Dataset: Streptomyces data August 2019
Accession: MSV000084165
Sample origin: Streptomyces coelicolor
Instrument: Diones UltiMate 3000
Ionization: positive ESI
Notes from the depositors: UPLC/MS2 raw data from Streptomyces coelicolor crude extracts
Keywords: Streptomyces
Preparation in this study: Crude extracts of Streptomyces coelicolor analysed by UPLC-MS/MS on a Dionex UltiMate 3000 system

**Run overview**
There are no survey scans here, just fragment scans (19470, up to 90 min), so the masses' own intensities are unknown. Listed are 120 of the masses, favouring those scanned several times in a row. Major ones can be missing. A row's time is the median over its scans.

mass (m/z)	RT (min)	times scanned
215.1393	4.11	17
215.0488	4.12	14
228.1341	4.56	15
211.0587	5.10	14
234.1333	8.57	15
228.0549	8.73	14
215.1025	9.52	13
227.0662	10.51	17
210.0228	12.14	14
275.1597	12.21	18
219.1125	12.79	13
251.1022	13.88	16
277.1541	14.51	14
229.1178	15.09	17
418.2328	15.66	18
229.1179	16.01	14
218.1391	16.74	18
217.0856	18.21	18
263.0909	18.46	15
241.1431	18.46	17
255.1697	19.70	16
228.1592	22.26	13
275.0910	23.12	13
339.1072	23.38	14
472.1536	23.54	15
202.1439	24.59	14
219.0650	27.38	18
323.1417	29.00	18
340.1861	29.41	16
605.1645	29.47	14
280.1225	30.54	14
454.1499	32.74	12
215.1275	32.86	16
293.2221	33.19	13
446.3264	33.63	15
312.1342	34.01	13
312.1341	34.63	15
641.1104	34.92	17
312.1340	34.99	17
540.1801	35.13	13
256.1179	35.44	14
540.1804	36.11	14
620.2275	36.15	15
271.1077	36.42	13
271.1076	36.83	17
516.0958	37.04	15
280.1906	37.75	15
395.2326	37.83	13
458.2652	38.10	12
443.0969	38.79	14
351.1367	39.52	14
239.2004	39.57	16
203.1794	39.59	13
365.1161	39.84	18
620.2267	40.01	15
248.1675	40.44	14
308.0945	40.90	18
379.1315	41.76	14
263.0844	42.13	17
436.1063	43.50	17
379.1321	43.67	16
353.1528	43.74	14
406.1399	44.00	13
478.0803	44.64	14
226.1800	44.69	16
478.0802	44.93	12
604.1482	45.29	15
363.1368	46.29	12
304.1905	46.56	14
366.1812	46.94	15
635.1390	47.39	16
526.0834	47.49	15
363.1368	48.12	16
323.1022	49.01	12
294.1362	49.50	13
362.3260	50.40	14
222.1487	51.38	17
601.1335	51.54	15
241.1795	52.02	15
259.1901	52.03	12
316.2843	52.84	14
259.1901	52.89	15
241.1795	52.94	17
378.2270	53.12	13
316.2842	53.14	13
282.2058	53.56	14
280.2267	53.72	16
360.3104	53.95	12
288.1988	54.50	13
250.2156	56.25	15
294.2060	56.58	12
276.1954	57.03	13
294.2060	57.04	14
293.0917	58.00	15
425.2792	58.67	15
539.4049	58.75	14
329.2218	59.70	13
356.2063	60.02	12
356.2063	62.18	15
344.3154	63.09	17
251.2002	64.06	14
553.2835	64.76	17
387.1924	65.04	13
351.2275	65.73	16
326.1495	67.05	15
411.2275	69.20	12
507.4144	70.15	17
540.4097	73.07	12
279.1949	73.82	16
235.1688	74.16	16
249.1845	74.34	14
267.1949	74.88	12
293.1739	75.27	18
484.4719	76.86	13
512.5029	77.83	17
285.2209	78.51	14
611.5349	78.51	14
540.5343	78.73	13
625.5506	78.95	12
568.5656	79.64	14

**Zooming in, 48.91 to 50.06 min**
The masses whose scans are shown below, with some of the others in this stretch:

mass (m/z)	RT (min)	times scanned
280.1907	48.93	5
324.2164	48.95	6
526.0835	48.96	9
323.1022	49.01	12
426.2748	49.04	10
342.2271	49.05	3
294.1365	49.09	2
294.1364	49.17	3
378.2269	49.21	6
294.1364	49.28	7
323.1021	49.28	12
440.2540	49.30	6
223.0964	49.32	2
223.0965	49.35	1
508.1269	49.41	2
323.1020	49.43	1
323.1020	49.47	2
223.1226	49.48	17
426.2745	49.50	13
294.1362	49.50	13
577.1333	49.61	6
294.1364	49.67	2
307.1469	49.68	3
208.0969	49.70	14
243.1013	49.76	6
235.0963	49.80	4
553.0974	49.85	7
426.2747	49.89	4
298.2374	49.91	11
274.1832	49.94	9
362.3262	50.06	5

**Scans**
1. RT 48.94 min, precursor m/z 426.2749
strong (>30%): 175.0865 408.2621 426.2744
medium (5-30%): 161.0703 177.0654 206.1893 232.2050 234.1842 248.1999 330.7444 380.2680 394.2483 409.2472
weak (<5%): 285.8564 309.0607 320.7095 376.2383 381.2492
C25H36N3O3+ fits the precursor's mass; [M+H]+ of C25H35N3O3. Structure not assigned.
Peak formulas, by exact mass:
  426.2744 = precursor
  409.2472 = C25H33N2O3+ loss of NH3
  408.2621 = C25H34N3O2+ loss of H2O
  394.2483 = C24H32N3O2+ loss of CH4O
  380.2680 = C24H34N3O+ loss of CH2O2
  376.2383 = C24H30N3O+
  248.1999 = C16H26NO+
  234.1842 = C15H24NO+
  232.2050 = C16H26N+
  206.1893 = C14H24N+
  177.0654 = C9H9N2O2+
  175.0865 = C10H11N2O+
  161.0703 = C9H9N2O+

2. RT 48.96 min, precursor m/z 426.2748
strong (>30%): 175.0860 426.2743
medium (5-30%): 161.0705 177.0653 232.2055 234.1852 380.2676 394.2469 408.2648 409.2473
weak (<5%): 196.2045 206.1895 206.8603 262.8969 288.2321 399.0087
C25H36N3O3+ fits the precursor's mass; [M+H]+ of C25H35N3O3. Structure not assigned.
Peak formulas, by exact mass:
  426.2743 = precursor
  409.2473 = C25H33N2O3+ loss of NH3
  408.2648 = C25H34N3O2+ loss of H2O
  394.2469 = C24H32N3O2+ loss of CH4O
  380.2676 = C24H34N3O+ loss of CH2O2
  288.2321 = C19H30NO+
  234.1852 = C15H24NO+
  232.2055 = C16H26N+
  206.1895 = C14H24N+
  196.2045 = C13H26N+
  177.0653 = C9H9N2O2+
  175.0860 = C10H11N2O+
  161.0705 = C9H9N2O+

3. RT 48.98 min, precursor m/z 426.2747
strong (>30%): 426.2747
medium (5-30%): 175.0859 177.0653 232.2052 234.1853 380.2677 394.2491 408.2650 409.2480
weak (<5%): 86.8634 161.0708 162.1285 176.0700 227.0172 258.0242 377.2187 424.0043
Level 4: C25H35N3O3 | [M+H]+.
Peak formulas, by exact mass:
  426.2747 = precursor
  409.2480 = C25H33N2O3+ loss of NH3
  408.2650 = C25H34N3O2+ loss of H2O
  394.2491 = C24H32N3O2+ loss of CH4O
  380.2677 = C24H34N3O+ loss of CH2O2
  234.1853 = C15H24NO+
  232.2052 = C16H26N+
  177.0653 = C9H9N2O2+
  176.0700 = C10H10NO2+
  175.0859 = C10H11N2O+
  161.0708 = C9H9N2O+

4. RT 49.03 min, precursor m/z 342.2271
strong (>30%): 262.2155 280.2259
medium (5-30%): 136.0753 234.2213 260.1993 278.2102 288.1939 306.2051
C18H32NO5+; most likely C18H31NO5 as [M+H]+. No structure assigned. Estimated probability 0.94.
Peak formulas, by exact mass:
  306.2051 = C18H28NO3+ loss of 2 H2O
  288.1939 = C18H26NO2+ loss of 3 H2O
  280.2259 = C17H30NO2+ loss of CH2O3
  278.2102 = C17H28NO2+ loss of CH2O2 + H2O
  262.2155 = C17H28NO+ loss of CH4O4
  260.1993 = C17H26NO+
  234.2213 = C16H28N+
  136.0753 = C8H10NO+

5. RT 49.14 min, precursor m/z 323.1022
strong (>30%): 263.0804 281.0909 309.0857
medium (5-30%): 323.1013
[M+H]+ of C18H14N2O4; best candidate, uncertain: COC(=O)c1cc2c([nH]c3ccccc32)c(-c2ccc(CO)o2)n1. Estimated probability 0.64.
Peak formulas, by exact mass:
  323.1013 = precursor
  309.0857 = C17H13N2O4+ loss of CH2
  281.0909 = C16H13N2O3+ loss of C2H2O
  263.0804 = C16H11N2O2+ loss of C2H4O2
Structure candidates for C18H14N2O4 [M+H]+, most likely first:
  COC(=O)c1cc2c([nH]c3ccccc32)c(-c2ccc(CO)o2)n1: 0.64
  none of these: 0.36

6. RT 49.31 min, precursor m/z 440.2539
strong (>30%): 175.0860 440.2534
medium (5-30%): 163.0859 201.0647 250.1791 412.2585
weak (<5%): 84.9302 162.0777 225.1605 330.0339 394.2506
Best ion formula, uncertain: C25H34N3O4+. This scan alone may not settle the call. Estimated probability 0.69.
Peak formulas, by exact mass:
  440.2534 = precursor
  412.2585 = C24H34N3O3+ loss of CO
  250.1791 = C15H24NO2+
  225.1605 = C12H21N2O2+
  201.0647 = C11H9N2O2+
  175.0860 = C10H11N2O+
  163.0859 = C9H11N2O+

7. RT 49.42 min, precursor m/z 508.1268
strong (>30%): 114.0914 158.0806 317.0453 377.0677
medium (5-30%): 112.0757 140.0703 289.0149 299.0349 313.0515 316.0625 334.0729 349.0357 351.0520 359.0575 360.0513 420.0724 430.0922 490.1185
Ranked ion formulas (unconfirmed): C23H26NO10S+ 0.73. Under C23H26NO10S+: assigned product ions: 490.1185 C23H24NO9S+, 420.0724 C19H18NO8S+, 377.0677 C18H17O7S+, 359.0575 C18H15O6S+, 351.0520 C16H15O7S+, 349.0357 C16H13O7S+, 334.0729 C16H16NO5S+, 317.0453 C16H13O5S+, 316.0625 C16H14NO4S+, 313.0515 C17H13O4S+, 299.0349 C16H11O4S+, 289.0149 C14H9O5S+, 158.0806 C7H12NO3+, 140.0703 C7H10NO2+, 114.0914 C6H12NO+, 112.0757 C6H10NO+.

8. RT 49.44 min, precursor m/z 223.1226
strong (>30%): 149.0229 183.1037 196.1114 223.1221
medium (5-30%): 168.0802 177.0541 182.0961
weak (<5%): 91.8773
C15H15N2+; most likely C15H14N2 as [M+H]+. No structure assigned. Estimated probability 0.88.
Peak formulas, by exact mass:
  223.1221 = precursor
  196.1114 = C14H14N+ loss of HCN
  183.1037 = C13H13N+•
  182.0961 = C13H12N+ loss of C2H3N
  168.0802 = C12H10N+ loss of C3H5N
Structure candidates for C15H14N2 [M+H]+, most likely first:
  N#CCc1c2n(c3ccccc13)CCC1CC21: 0.11
  none of these: 0.89

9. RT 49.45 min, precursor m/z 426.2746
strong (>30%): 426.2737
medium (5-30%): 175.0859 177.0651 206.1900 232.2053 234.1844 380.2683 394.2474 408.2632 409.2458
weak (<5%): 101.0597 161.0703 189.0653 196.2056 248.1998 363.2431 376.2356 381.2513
Best ion formula, uncertain: C25H36N3O3+. This scan alone may not settle the call. Estimated probability 0.77.
Peak formulas, by exact mass:
  426.2737 = precursor
  409.2458 = C25H33N2O3+ loss of NH3
  408.2632 = C25H34N3O2+ loss of H2O
  394.2474 = C24H32N3O2+ loss of CH4O
  381.2513 = C24H33N2O2+ loss of CH3NO
  380.2683 = C24H34N3O+ loss of CH2O2
  376.2356 = C24H30N3O+
  363.2431 = C24H31N2O+ loss of CH5NO2
  248.1998 = C16H26NO+
  234.1844 = C15H24NO+
  232.2053 = C16H26N+
  206.1900 = C14H24N+
  196.2056 = C13H26N+
  189.0653 = C10H9N2O2+
  177.0651 = C9H9N2O2+
  175.0859 = C10H11N2O+
  161.0703 = C9H9N2O+
  101.0597 = C5H9O2+

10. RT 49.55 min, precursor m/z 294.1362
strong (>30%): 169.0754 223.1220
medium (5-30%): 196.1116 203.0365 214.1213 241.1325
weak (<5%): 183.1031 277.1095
Unassigned.

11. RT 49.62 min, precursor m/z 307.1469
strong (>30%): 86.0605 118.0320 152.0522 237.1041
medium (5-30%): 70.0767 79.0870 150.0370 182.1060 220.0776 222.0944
Ranked ion formulas (unconfirmed): C16H23N2O2S+ 0.56. Top candidate: [M+H]+ of C16H22N2O2S. Under C16H23N2O2S+: assigned ions: 237.1041 C12H17N2OS+, 222.0944 C12H16NOS+, 220.0776 C12H14NOS+, 152.0522 C8H10NS+, 150.0370 C8H8NS+, 118.0320 C4H8NOS+, 86.0605 C4H8NO+.

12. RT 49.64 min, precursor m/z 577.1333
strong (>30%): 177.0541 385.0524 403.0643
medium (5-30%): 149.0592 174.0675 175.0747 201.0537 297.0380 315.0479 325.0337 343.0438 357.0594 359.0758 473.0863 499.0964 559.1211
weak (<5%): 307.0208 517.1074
C30H25O12+; most likely C30H24O12 as [M+H]+. No structure assigned. Estimated probability 0.88.
Peak formulas, by exact mass:
  559.1211 = C30H23O11+ loss of H2O
  473.0863 = C26H17O9+
  403.0643 = C19H15O10+
  385.0524 = C19H13O9+
  359.0758 = C18H15O8+
  357.0594 = C18H13O8+
  343.0438 = C17H11O8+
  325.0337 = C17H9O7+
  315.0479 = C16H11O7+
  297.0380 = C16H9O6+
  201.0537 = C12H9O3+
  177.0541 = C10H9O3+
  175.0747 = C11H11O2+
  149.0592 = C9H9O2+

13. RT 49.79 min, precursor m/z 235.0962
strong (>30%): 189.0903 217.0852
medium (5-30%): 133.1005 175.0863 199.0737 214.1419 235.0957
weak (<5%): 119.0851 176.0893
C13H15O4+; most likely C13H14O4 as [M+H]+. No structure assigned. Estimated probability 0.93.
Peak formulas, by exact mass:
  235.0957 = precursor
  217.0852 = C13H13O3+ loss of H2O
  199.0737 = C13H11O2+ loss of 2 H2O
  189.0903 = C12H13O2+ loss of CH2O2
  133.1005 = C10H13+
  119.0851 = C9H11+

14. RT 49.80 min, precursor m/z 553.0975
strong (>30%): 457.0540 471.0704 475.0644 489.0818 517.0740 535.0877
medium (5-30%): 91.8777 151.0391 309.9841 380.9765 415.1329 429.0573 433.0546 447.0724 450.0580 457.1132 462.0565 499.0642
Best ion formula, uncertain: C27H21O13+. Estimated probability 0.51.
Peak formulas, by exact mass:
  535.0877 = C27H19O12+ loss of H2O
  517.0740 = C27H17O11+ loss of 2 H2O
  499.0642 = C27H15O10+ loss of 3 H2O
  489.0818 = C26H17O10+ loss of CH2O2 + H2O
  475.0644 = C25H15O10+ loss of C2H6O3
  471.0704 = C26H15O9+
  457.0540 = C25H13O9+
  450.0580 = C23H14O10+•
  447.0724 = C24H15O9+
  433.0546 = C23H13O9+
  429.0573 = C24H13O8+
  151.0391 = C8H7O3+

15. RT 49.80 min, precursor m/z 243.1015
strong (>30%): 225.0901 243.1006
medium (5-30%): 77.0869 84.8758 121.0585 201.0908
C15H15O3+; most likely C15H14O3 as [M+H]+. No structure assigned. Estimated probability 0.84.
Peak formulas, by exact mass:
  243.1006 = precursor
  225.0901 = C15H13O2+ loss of H2O
  201.0908 = C13H13O2+ loss of C2H2O
Structure candidates for C15H14O3 [M+H]+, most likely first:
  alpha-Lapachone, CC1(C)CCC2=C(O1)C(=O)c1ccccc1C2=O: 0.34
  3,3-dimethyl-2,4-dihydrobenzo[g]chromene-5,10-dione, CC1(C)COC2=C(C1)C(=O)c1ccccc1C2=O: 0.04
  none of these: 0.62

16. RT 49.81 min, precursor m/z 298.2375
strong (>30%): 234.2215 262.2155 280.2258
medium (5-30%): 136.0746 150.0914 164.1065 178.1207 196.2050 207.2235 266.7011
C17H32NO3+; most likely C17H31NO3 as [M+H]+. No structure assigned. Estimated probability 0.77.
Peak formulas, by exact mass:
  280.2258 = C17H30NO2+ loss of H2O
  262.2155 = C17H28NO+ loss of 2 H2O
  234.2215 = C16H28N+ loss of CH2O2 + H2O
  196.2050 = C13H26N+
  150.0914 = C9H12NO+
  136.0746 = C8H10NO+

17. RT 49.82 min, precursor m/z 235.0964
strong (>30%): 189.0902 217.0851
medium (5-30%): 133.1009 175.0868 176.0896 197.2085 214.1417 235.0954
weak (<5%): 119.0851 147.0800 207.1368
C13H15O4+; most likely C13H14O4 as [M+H]+. No structure assigned. Estimated probability 0.92.
Peak formulas, by exact mass:
  235.0954 = precursor
  217.0851 = C13H13O3+ loss of H2O
  189.0902 = C12H13O2+ loss of CH2O2
  147.0800 = C10H11O+ loss of C3H4O3
  133.1009 = C10H13+
  119.0851 = C9H11+

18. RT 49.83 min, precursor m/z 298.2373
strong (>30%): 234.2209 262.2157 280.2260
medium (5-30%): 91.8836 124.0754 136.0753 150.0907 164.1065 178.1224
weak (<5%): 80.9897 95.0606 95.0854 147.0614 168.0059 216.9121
C17H32NO3+; most likely C17H31NO3 as [M+H]+. No structure assigned. Estimated probability 0.76.
Peak formulas, by exact mass:
  280.2260 = C17H30NO2+ loss of H2O
  262.2157 = C17H28NO+ loss of 2 H2O
  234.2209 = C16H28N+ loss of CH2O2 + H2O
  150.0907 = C9H12NO+
  136.0753 = C8H10NO+
  124.0754 = C7H10NO+
  95.0854 = C7H11+

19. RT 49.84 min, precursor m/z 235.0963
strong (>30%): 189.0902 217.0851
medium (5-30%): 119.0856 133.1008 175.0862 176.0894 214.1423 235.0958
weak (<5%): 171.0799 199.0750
C13H15O4+; most likely C13H14O4 as [M+H]+. No structure assigned. Estimated probability 0.93.
Peak formulas, by exact mass:
  235.0958 = precursor
  217.0851 = C13H13O3+ loss of H2O
  199.0750 = C13H11O2+ loss of 2 H2O
  189.0902 = C12H13O2+ loss of CH2O2
  171.0799 = C12H11O+ loss of CH2O2 + H2O
  133.1008 = C10H13+
  119.0856 = C9H11+

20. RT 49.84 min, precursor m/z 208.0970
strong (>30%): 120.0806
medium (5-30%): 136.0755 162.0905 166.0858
Level 2: N-acetylphenylalanine | C11H13NO3 | [M+H]+ | CC(=O)NC(Cc1ccccc1)C(=O)O Regioisomers cannot be ruled out by MS2.
Peak formulas, by exact mass:
  166.0858 = C9H12NO2+ loss of C2H2O
  162.0905 = C10H12NO+ loss of CH2O2
  120.0806 = C8H10N+ phenylalanine immonium

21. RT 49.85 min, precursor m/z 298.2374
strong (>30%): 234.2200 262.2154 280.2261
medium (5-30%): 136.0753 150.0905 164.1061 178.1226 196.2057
C17H32NO3+; most likely C17H31NO3 as [M+H]+. No structure assigned. Estimated probability 0.77.
Peak formulas, by exact mass:
  280.2261 = C17H30NO2+ loss of H2O
  262.2154 = C17H28NO+ loss of 2 H2O
  234.2200 = C16H28N+ loss of CH2O2 + H2O
  196.2057 = C13H26N+
  150.0905 = C9H12NO+
  136.0753 = C8H10NO+

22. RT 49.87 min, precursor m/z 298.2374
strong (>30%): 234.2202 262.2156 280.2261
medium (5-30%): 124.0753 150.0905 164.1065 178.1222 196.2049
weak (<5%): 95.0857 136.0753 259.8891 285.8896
C17H32NO3+; most likely C17H31NO3 as [M+H]+. No structure assigned. Estimated probability 0.77.
Peak formulas, by exact mass:
  280.2261 = C17H30NO2+ loss of H2O
  262.2156 = C17H28NO+ loss of 2 H2O
  234.2202 = C16H28N+ loss of CH2O2 + H2O
  196.2049 = C13H26N+
  150.0905 = C9H12NO+
  136.0753 = C8H10NO+
  124.0753 = C7H10NO+
  95.0857 = C7H11+

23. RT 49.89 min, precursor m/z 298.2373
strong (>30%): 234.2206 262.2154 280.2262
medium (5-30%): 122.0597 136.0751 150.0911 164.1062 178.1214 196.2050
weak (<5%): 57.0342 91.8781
C17H32NO3+; most likely C17H31NO3 as [M+H]+. No structure assigned. Estimated probability 0.77.
Peak formulas, by exact mass:
  280.2262 = C17H30NO2+ loss of H2O
  262.2154 = C17H28NO+ loss of 2 H2O
  234.2206 = C16H28N+ loss of CH2O2 + H2O
  196.2050 = C13H26N+
  150.0911 = C9H12NO+
  136.0751 = C8H10NO+
  122.0597 = C7H8NO+
  57.0342 = C3H5O+

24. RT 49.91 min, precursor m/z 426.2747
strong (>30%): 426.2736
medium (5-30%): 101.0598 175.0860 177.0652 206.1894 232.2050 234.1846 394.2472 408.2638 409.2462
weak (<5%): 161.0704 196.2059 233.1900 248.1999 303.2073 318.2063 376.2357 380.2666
Ion C25H36N3O3+; neutral C25H35N3O3, RDBE 10; structure open.
Peak formulas, by exact mass:
  426.2736 = precursor
  409.2462 = C25H33N2O3+ loss of NH3
  408.2638 = C25H34N3O2+ loss of H2O
  394.2472 = C24H32N3O2+ loss of CH4O
  380.2666 = C24H34N3O+ loss of CH2O2
  376.2357 = C24H30N3O+
  318.2063 = C19H28NO3+
  303.2073 = C18H27N2O2+
  248.1999 = C16H26NO+
  234.1846 = C15H24NO+
  233.1900 = C16H25O+
  232.2050 = C16H26N+
  206.1894 = C14H24N+
  196.2059 = C13H26N+
  177.0652 = C9H9N2O2+
  175.0860 = C10H11N2O+
  161.0704 = C9H9N2O+
  101.0598 = C5H9O2+

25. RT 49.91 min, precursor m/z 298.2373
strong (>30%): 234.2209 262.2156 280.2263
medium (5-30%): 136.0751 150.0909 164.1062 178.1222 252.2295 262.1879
C17H32NO3+; most likely C17H31NO3 as [M+H]+. No structure assigned. Estimated probability 0.76.
Peak formulas, by exact mass:
  280.2263 = C17H30NO2+ loss of H2O
  262.2156 = C17H28NO+ loss of 2 H2O
  234.2209 = C16H28N+ loss of CH2O2 + H2O
  150.0909 = C9H12NO+
  136.0751 = C8H10NO+

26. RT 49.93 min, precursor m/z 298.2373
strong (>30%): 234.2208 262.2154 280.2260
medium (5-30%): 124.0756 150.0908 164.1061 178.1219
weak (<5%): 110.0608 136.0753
C17H32NO3+; most likely C17H31NO3 as [M+H]+. No structure assigned. Estimated probability 0.77.
Peak formulas, by exact mass:
  280.2260 = C17H30NO2+ loss of H2O
  262.2154 = C17H28NO+ loss of 2 H2O
  234.2208 = C16H28N+ loss of CH2O2 + H2O
  150.0908 = C9H12NO+
  136.0753 = C8H10NO+
  124.0756 = C7H10NO+
  110.0608 = C6H8NO+

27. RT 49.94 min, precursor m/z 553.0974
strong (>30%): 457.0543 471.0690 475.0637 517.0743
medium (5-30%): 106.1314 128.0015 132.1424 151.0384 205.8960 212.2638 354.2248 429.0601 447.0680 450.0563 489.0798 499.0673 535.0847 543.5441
Best ion formula, uncertain: C27H21O13+. Estimated probability 0.51.
Peak formulas, by exact mass:
  535.0847 = C27H19O12+ loss of H2O
  517.0743 = C27H17O11+ loss of 2 H2O
  499.0673 = C27H15O10+ loss of 3 H2O
  489.0798 = C26H17O10+ loss of CH2O2 + H2O
  475.0637 = C25H15O10+ loss of C2H6O3
  471.0690 = C26H15O9+
  457.0543 = C25H13O9+
  450.0563 = C23H14O10+•
  447.0680 = C24H15O9+
  429.0601 = C24H13O8+
  151.0384 = C8H7O3+

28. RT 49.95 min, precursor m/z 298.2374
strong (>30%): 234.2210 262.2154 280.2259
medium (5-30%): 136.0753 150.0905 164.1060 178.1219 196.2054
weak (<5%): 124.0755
C17H32NO3+; most likely C17H31NO3 as [M+H]+. No structure assigned. Estimated probability 0.77.
Peak formulas, by exact mass:
  280.2259 = C17H30NO2+ loss of H2O
  262.2154 = C17H28NO+ loss of 2 H2O
  234.2210 = C16H28N+ loss of CH2O2 + H2O
  196.2054 = C13H26N+
  150.0905 = C9H12NO+
  136.0753 = C8H10NO+
  124.0755 = C7H10NO+

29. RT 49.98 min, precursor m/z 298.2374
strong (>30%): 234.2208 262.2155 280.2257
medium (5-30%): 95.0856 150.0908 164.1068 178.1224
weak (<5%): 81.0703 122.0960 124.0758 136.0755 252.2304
C17H32NO3+; most likely C17H31NO3 as [M+H]+. No structure assigned. Estimated probability 0.77.
Peak formulas, by exact mass:
  280.2257 = C17H30NO2+ loss of H2O
  262.2155 = C17H28NO+ loss of 2 H2O
  252.2304 = C16H30NO+ loss of CH2O2
  234.2208 = C16H28N+ loss of CH2O2 + H2O
  150.0908 = C9H12NO+
  136.0755 = C8H10NO+
  124.0758 = C7H10NO+
  122.0960 = C8H12N+
  95.0856 = C7H11+
  81.0703 = C6H9+

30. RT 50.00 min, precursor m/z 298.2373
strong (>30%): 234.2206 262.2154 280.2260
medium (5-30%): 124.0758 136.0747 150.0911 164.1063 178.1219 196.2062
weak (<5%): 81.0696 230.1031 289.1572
C17H32NO3+; most likely C17H31NO3 as [M+H]+. No structure assigned. Estimated probability 0.77.
Peak formulas, by exact mass:
  280.2260 = C17H30NO2+ loss of H2O
  262.2154 = C17H28NO+ loss of 2 H2O
  234.2206 = C16H28N+ loss of CH2O2 + H2O
  196.2062 = C13H26N+
  150.0911 = C9H12NO+
  136.0747 = C8H10NO+
  124.0758 = C7H10NO+
  81.0696 = C6H9+

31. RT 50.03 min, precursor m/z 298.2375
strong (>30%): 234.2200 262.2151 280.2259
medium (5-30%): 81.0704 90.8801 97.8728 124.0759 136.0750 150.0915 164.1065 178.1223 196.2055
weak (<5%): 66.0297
C17H32NO3+; most likely C17H31NO3 as [M+H]+. No structure assigned. Estimated probability 0.77.
Peak formulas, by exact mass:
  280.2259 = C17H30NO2+ loss of H2O
  262.2151 = C17H28NO+ loss of 2 H2O
  234.2200 = C16H28N+ loss of CH2O2 + H2O
  196.2055 = C13H26N+
  150.0915 = C9H12NO+
  136.0750 = C8H10NO+
  124.0759 = C7H10NO+
  81.0704 = C6H9+

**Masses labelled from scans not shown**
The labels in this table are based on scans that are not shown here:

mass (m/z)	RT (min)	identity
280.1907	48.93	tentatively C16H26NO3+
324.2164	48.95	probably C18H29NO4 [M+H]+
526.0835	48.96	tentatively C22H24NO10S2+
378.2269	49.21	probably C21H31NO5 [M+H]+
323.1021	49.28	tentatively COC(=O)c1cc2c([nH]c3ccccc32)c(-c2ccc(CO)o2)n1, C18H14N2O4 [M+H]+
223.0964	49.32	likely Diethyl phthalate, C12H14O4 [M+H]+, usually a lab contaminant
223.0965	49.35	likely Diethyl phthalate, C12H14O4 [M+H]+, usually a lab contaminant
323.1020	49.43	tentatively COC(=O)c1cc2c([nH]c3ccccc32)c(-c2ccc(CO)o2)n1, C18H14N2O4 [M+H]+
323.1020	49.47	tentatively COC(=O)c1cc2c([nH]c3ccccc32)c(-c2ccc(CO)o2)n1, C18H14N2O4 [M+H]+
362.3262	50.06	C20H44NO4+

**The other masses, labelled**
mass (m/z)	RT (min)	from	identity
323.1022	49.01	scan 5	tentatively COC(=O)c1cc2c([nH]c3ccccc32)c(-c2ccc(CO)o2)n1, C18H14N2O4 [M+H]+
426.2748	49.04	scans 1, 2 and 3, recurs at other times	probably C25H35N3O3 [M+H]+ (perhaps background, or a peak's tail)
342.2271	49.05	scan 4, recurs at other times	probably C18H31NO5 [M+H]+ (perhaps background, or a peak's tail)
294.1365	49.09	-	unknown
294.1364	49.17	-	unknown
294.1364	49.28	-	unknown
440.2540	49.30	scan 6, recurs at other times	tentatively C25H34N3O4+ (perhaps background, or a peak's tail)
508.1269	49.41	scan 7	unknown
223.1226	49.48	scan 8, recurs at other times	probably C15H14N2 [M+H]+ (perhaps background, or a peak's tail)
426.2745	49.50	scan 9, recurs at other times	tentatively C25H36N3O3+ (perhaps background, or a peak's tail)
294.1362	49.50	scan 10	unknown
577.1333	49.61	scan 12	probably C30H24O12 [M+H]+
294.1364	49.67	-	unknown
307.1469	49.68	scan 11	unknown
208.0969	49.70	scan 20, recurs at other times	putatively N-acetylphenylalanine, C11H13NO3 [M+H]+ (perhaps background, or a peak's tail)
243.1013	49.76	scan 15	probably C15H14O3 [M+H]+
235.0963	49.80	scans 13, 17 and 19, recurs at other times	probably C13H14O4 [M+H]+ (perhaps background, or a peak's tail)
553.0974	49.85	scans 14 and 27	tentatively C27H21O13+
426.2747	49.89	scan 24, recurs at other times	C25H36N3O3+ (perhaps background, or a peak's tail)
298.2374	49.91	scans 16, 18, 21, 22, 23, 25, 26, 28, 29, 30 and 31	probably C17H31NO3 [M+H]+
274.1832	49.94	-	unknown